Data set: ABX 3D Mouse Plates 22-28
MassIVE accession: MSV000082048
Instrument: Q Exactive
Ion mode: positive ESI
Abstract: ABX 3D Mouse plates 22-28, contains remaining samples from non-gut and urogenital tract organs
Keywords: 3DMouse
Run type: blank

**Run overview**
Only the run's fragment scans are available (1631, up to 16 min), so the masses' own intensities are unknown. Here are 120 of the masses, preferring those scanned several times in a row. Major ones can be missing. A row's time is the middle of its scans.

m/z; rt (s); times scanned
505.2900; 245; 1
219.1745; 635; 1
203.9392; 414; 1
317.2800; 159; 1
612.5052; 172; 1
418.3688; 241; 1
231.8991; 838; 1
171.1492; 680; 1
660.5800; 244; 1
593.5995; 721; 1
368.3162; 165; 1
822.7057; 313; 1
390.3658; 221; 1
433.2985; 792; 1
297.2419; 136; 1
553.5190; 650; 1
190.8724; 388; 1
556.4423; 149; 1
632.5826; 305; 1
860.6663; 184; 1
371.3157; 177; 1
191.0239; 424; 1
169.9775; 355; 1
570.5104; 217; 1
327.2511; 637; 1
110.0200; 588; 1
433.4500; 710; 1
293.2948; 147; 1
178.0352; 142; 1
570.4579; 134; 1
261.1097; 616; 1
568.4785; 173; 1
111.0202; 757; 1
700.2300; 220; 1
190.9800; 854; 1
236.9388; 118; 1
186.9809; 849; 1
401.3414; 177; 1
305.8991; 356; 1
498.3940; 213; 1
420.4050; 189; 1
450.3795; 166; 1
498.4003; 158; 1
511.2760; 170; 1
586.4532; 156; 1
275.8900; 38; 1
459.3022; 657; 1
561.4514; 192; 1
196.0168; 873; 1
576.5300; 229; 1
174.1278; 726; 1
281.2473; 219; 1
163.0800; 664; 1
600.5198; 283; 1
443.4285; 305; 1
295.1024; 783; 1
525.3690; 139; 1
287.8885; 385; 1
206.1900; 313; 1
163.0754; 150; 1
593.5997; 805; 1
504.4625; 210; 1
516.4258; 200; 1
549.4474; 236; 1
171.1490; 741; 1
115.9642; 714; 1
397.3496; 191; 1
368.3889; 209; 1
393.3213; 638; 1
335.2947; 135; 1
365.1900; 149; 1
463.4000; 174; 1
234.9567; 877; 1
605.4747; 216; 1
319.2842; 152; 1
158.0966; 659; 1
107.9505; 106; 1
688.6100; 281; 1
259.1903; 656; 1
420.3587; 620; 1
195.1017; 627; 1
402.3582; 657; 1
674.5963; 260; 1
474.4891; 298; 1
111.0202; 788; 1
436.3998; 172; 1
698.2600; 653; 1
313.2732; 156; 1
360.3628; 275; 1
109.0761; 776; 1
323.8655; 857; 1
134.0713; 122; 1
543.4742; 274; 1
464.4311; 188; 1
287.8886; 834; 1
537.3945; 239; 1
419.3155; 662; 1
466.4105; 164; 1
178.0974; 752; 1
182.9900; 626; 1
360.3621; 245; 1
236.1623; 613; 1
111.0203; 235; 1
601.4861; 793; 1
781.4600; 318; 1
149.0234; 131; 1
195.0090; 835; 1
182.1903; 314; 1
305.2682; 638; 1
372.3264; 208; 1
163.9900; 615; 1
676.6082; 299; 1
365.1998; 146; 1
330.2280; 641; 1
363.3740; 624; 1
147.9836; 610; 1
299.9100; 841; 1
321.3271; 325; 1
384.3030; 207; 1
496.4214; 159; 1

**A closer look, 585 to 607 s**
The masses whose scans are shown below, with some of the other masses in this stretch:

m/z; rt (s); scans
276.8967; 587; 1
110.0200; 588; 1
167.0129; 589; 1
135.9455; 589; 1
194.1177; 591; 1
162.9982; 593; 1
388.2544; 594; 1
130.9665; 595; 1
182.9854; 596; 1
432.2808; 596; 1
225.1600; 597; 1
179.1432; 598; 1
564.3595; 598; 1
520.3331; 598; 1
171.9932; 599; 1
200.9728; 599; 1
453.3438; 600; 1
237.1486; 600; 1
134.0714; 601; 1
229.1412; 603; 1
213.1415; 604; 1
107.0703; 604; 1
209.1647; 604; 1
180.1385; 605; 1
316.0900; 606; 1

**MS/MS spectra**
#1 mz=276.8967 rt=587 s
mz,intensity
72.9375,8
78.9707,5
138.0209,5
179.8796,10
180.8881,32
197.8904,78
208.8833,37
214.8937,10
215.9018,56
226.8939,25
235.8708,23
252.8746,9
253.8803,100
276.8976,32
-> Likely inorganic or metal-containing ion. (p = 0.80)

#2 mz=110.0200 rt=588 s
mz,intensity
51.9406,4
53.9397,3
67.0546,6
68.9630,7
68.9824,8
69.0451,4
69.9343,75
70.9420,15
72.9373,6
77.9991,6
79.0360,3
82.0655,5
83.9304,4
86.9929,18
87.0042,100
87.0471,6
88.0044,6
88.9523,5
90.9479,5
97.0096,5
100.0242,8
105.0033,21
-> Likely inorganic or metal-containing ion. A better scan would help confirm this. (p = 0.89)

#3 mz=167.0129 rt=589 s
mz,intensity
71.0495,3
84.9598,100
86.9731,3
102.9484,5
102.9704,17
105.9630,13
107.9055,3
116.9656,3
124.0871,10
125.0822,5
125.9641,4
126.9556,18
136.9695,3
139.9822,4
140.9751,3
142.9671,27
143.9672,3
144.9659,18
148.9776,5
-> Likely inorganic or metal-containing ion. (p = 0.80)

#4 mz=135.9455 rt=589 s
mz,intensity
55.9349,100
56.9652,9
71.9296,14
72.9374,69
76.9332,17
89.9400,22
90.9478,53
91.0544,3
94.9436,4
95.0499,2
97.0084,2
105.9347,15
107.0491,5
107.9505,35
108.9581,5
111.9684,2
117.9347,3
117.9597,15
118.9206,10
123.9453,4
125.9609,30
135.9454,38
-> Likely inorganic or metal-containing ion. (p = 0.80)

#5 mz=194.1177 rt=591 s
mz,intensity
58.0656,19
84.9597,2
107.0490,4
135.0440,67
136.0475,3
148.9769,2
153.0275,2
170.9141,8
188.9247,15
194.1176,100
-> Tentatively (4-carboxyphenyl)methyl-trimethylazanium, C[N+](C)(C)Cc1ccc(C(=O)O)cc1 or a related isomer (C11H16NO2, [M]+). (p = 0.51).
Peaks:
- m/z 58.0656 C3H8N+
- m/z 107.0490 C7H7O+
- m/z 135.0440 C8H7O2+
- m/z 194.1176 C11H16NO2+ (precursor)
Ranked candidates for C11H16NO2 [M]+:
- (4-carboxyphenyl)methyl-trimethylazanium, C[N+](C)(C)Cc1ccc(C(=O)O)cc1 (39%)
- (3-carboxyphenyl)methyl-trimethylazanium, C[N+](C)(C)Cc1cccc(C(=O)O)c1 (3%)
- none of these (58%)

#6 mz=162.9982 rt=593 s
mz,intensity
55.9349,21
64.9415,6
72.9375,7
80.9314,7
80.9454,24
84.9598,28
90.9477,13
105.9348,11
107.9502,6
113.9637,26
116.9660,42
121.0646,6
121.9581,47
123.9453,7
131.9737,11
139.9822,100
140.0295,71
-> Likely inorganic or metal-containing ion. (p = 0.80)

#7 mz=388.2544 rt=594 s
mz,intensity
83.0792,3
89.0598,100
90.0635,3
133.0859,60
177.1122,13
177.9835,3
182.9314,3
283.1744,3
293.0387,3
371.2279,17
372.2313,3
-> Octaethylene glycol, OCCOCCOCCOCCOCCOCCOCCOCCO or a close isomer (C16H34O9, [M+NH4]+). (p = 0.92).
Peaks:
- m/z 89.0598 C4H9O2+
- m/z 133.0859 C6H13O3+
- m/z 177.1122 C8H17O4+
- m/z 371.2279 C16H35O9+
Ranked candidates for C16H34O9 [M+NH4]+:
- Octaethylene glycol, OCCOCCOCCOCCOCCOCCOCCOCCO (45%)
- none of these (55%)

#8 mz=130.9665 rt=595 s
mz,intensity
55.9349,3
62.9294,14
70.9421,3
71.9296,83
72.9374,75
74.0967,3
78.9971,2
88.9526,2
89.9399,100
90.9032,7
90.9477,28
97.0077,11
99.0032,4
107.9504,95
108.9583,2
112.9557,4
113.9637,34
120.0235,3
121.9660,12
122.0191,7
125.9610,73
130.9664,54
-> Likely inorganic or metal-containing ion. (p = 0.80)

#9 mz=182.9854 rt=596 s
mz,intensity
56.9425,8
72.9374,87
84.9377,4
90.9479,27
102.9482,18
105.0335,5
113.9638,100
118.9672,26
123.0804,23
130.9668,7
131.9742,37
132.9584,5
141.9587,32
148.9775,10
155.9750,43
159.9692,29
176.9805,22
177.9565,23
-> Likely inorganic or metal-containing ion. (p = 0.80)

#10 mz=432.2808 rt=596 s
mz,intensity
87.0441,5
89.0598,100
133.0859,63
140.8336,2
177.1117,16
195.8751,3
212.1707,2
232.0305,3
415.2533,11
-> Nonaethylene glycol, OCCOCCOCCOCCOCCOCCOCCOCCOCCO or a close isomer (C18H38O10, [M+NH4]+). (p = 0.94). Likely class: Organooxygen compounds.
Peaks:
- m/z 87.0441 C4H7O2+
- m/z 89.0598 C4H9O2+
- m/z 133.0859 C6H13O3+
- m/z 177.1117 C8H17O4+
- m/z 415.2533 C18H39O10+
Ranked candidates for C18H38O10 [M+NH4]+:
- Nonaethylene glycol, OCCOCCOCCOCCOCCOCCOCCOCCOCCO (44%)
- none of these (56%)

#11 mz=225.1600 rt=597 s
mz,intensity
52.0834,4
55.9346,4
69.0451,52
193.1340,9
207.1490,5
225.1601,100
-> Likely formula C12H20N2O2 ([M+H]+, ion C12H21N2O2+). (p = 0.87).
Peaks:
- m/z 69.0451 C3H5N2+
- m/z 193.1340 C11H17N2O+
- m/z 207.1490 C12H19N2O+
- m/z 225.1601 C12H21N2O2+ (precursor)

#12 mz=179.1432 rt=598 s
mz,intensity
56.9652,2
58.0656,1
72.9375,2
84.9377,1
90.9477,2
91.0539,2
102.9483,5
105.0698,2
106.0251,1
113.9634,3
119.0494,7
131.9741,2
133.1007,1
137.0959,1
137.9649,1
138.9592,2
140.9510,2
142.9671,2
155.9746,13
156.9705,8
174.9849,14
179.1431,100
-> Best ion formula, uncertain: C12H19O+. The call may need more than this one scan.

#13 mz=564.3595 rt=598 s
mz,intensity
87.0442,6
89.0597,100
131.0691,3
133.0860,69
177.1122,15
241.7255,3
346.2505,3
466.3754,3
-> Tentative: dodecaethylene glycol (C24H50O13, [M+NH4]+), OCCOCCOCCOCCOCCOCCOCCOCCOCCOCCOCCOCCO, or a close isomer.
Peaks:
- m/z 87.0442 C4H7O2+
- m/z 89.0597 C4H9O2+
- m/z 133.0860 C6H13O3+
- m/z 177.1122 C8H17O4+

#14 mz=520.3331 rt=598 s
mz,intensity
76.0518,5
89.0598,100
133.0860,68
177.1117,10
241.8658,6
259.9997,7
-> undecaethylene glycol, OCCOCCOCCOCCOCCOCCOCCOCCOCCOCCOCCO or a close isomer (C22H46O12, [M+NH4]+). (p = 0.95).
Peaks:
- m/z 89.0598 C4H9O2+
- m/z 133.0860 C6H13O3+
- m/z 177.1117 C8H17O4+
Ranked candidates for C22H46O12 [M+NH4]+:
- undecaethylene glycol, OCCOCCOCCOCCOCCOCCOCCOCCOCCOCCOCCO (47%)
- none of these (53%)

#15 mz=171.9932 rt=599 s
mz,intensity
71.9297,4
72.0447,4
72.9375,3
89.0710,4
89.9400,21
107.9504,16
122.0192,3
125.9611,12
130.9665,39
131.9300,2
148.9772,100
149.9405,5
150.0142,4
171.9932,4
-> Likely inorganic or metal-containing ion. (p = 0.80)

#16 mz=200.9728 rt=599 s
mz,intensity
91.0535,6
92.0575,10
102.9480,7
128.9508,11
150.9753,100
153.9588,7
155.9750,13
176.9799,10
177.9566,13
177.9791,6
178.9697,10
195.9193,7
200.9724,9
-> Likely inorganic or metal-containing ion. (p = 0.80)

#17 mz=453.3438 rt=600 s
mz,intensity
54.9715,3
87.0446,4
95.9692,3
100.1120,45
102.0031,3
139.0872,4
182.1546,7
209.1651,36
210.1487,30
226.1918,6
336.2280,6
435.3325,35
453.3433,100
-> Ion formula C24H45N4O4+; adduct and structure open. (p = 1.00). Likely class: Lactams.
Peaks:
- m/z 87.0446 C4H7O2+
- m/z 100.1120 C6H14N+
- m/z 139.0872 C7H11N2O+
- m/z 182.1546 C11H20NO+
- m/z 209.1651 C12H21N2O+
- m/z 210.1487 C12H20NO2+
- m/z 226.1918 C12H24N3O+
- m/z 336.2280 C18H30N3O3+
- m/z 435.3325 C24H43N4O3+
- m/z 453.3433 C24H45N4O4+ (precursor)

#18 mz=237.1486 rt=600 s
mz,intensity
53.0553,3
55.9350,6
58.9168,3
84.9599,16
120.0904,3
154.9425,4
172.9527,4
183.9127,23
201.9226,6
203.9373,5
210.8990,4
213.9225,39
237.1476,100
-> Likely inorganic or metal-containing ion. (p = 0.80)

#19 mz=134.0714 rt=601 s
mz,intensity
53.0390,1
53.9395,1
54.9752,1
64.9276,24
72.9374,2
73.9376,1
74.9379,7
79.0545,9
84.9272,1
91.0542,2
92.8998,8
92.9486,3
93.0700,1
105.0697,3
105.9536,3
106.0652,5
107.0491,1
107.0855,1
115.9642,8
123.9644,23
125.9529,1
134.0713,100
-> Best ion formula, uncertain: C7H8N3+. The call may need more than this one scan.

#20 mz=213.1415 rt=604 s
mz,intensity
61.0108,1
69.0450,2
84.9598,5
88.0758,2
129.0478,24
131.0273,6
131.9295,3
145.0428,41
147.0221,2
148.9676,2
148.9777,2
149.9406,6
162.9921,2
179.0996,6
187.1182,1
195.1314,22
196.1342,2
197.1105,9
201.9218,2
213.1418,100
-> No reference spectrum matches. Formula: undetermined. Losses from the precursor: H2O to 195.1314. Low-mass fragments fit 69.0450 C3H5N2+.

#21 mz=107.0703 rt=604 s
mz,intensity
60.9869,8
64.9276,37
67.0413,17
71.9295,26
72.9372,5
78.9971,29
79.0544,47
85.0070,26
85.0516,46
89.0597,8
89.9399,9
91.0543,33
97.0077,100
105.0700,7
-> Best ion formula, uncertain: C4H11O3+. The call may need more than this one scan. Some main peaks are unassigned, so the spectrum may be mixed.

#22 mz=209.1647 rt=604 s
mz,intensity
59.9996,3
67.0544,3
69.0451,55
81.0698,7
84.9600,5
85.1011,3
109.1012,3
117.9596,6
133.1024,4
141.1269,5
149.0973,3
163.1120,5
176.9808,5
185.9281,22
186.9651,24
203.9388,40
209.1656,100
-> Likely formula C12H20N2O ([M+H]+, ion C12H21N2O+).

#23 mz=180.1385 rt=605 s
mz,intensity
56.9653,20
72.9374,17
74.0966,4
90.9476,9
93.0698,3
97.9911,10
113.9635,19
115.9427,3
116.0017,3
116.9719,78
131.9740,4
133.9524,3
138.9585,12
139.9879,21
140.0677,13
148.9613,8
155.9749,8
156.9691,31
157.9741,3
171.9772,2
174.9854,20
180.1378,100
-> Best ion formula, uncertain: C11H18NO+. Some main peaks are unassigned, so the spectrum may be mixed.

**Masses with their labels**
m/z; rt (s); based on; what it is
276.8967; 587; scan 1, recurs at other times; probably an inorganic or metal-containing ion (perhaps background, or a peak's tail)
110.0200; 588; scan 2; probably an inorganic or metal-containing ion
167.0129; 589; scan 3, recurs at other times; probably an inorganic or metal-containing ion (perhaps background, or a peak's tail)
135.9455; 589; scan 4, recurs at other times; probably an inorganic or metal-containing ion (perhaps background, or a peak's tail)
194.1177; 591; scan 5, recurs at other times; tentatively (4-carboxyphenyl)methyl-trimethylazanium or an isomer, C11H16NO2 [M]+, usually a lab contaminant (perhaps background, or a peak's tail)
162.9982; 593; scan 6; probably an inorganic or metal-containing ion
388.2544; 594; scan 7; Octaethylene glycol or an isomer, C16H34O9 [M+NH4]+, usually a lab contaminant
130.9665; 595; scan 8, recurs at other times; probably an inorganic or metal-containing ion (perhaps background, or a peak's tail)
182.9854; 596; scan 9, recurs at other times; probably an inorganic or metal-containing ion (perhaps background, or a peak's tail)
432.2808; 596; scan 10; Nonaethylene glycol or an isomer, C18H38O10 [M+NH4]+, usually a lab contaminant
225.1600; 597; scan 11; probably C12H20N2O2 [M+H]+
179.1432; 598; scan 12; tentatively C12H19O+
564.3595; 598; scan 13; tentatively dodecaethylene glycol or an isomer, C24H50O13 [M+NH4]+, usually a lab contaminant
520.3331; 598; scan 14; undecaethylene glycol or an isomer, C22H46O12 [M+NH4]+, usually a lab contaminant
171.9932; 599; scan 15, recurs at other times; probably an inorganic or metal-containing ion (perhaps background, or a peak's tail)
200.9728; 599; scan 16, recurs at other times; probably an inorganic or metal-containing ion (perhaps background, or a peak's tail)
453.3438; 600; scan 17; C24H45N4O4+
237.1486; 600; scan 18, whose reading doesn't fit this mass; not assigned
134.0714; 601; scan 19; tentatively C7H8N3+
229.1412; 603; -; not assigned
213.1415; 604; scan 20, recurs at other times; not assigned (perhaps background, or a peak's tail)
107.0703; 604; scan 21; tentatively C4H11O3+ (the spectrum may be mixed)
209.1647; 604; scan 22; probably C12H20N2O [M+H]+
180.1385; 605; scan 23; tentatively C11H18NO+ (the spectrum may be mixed)
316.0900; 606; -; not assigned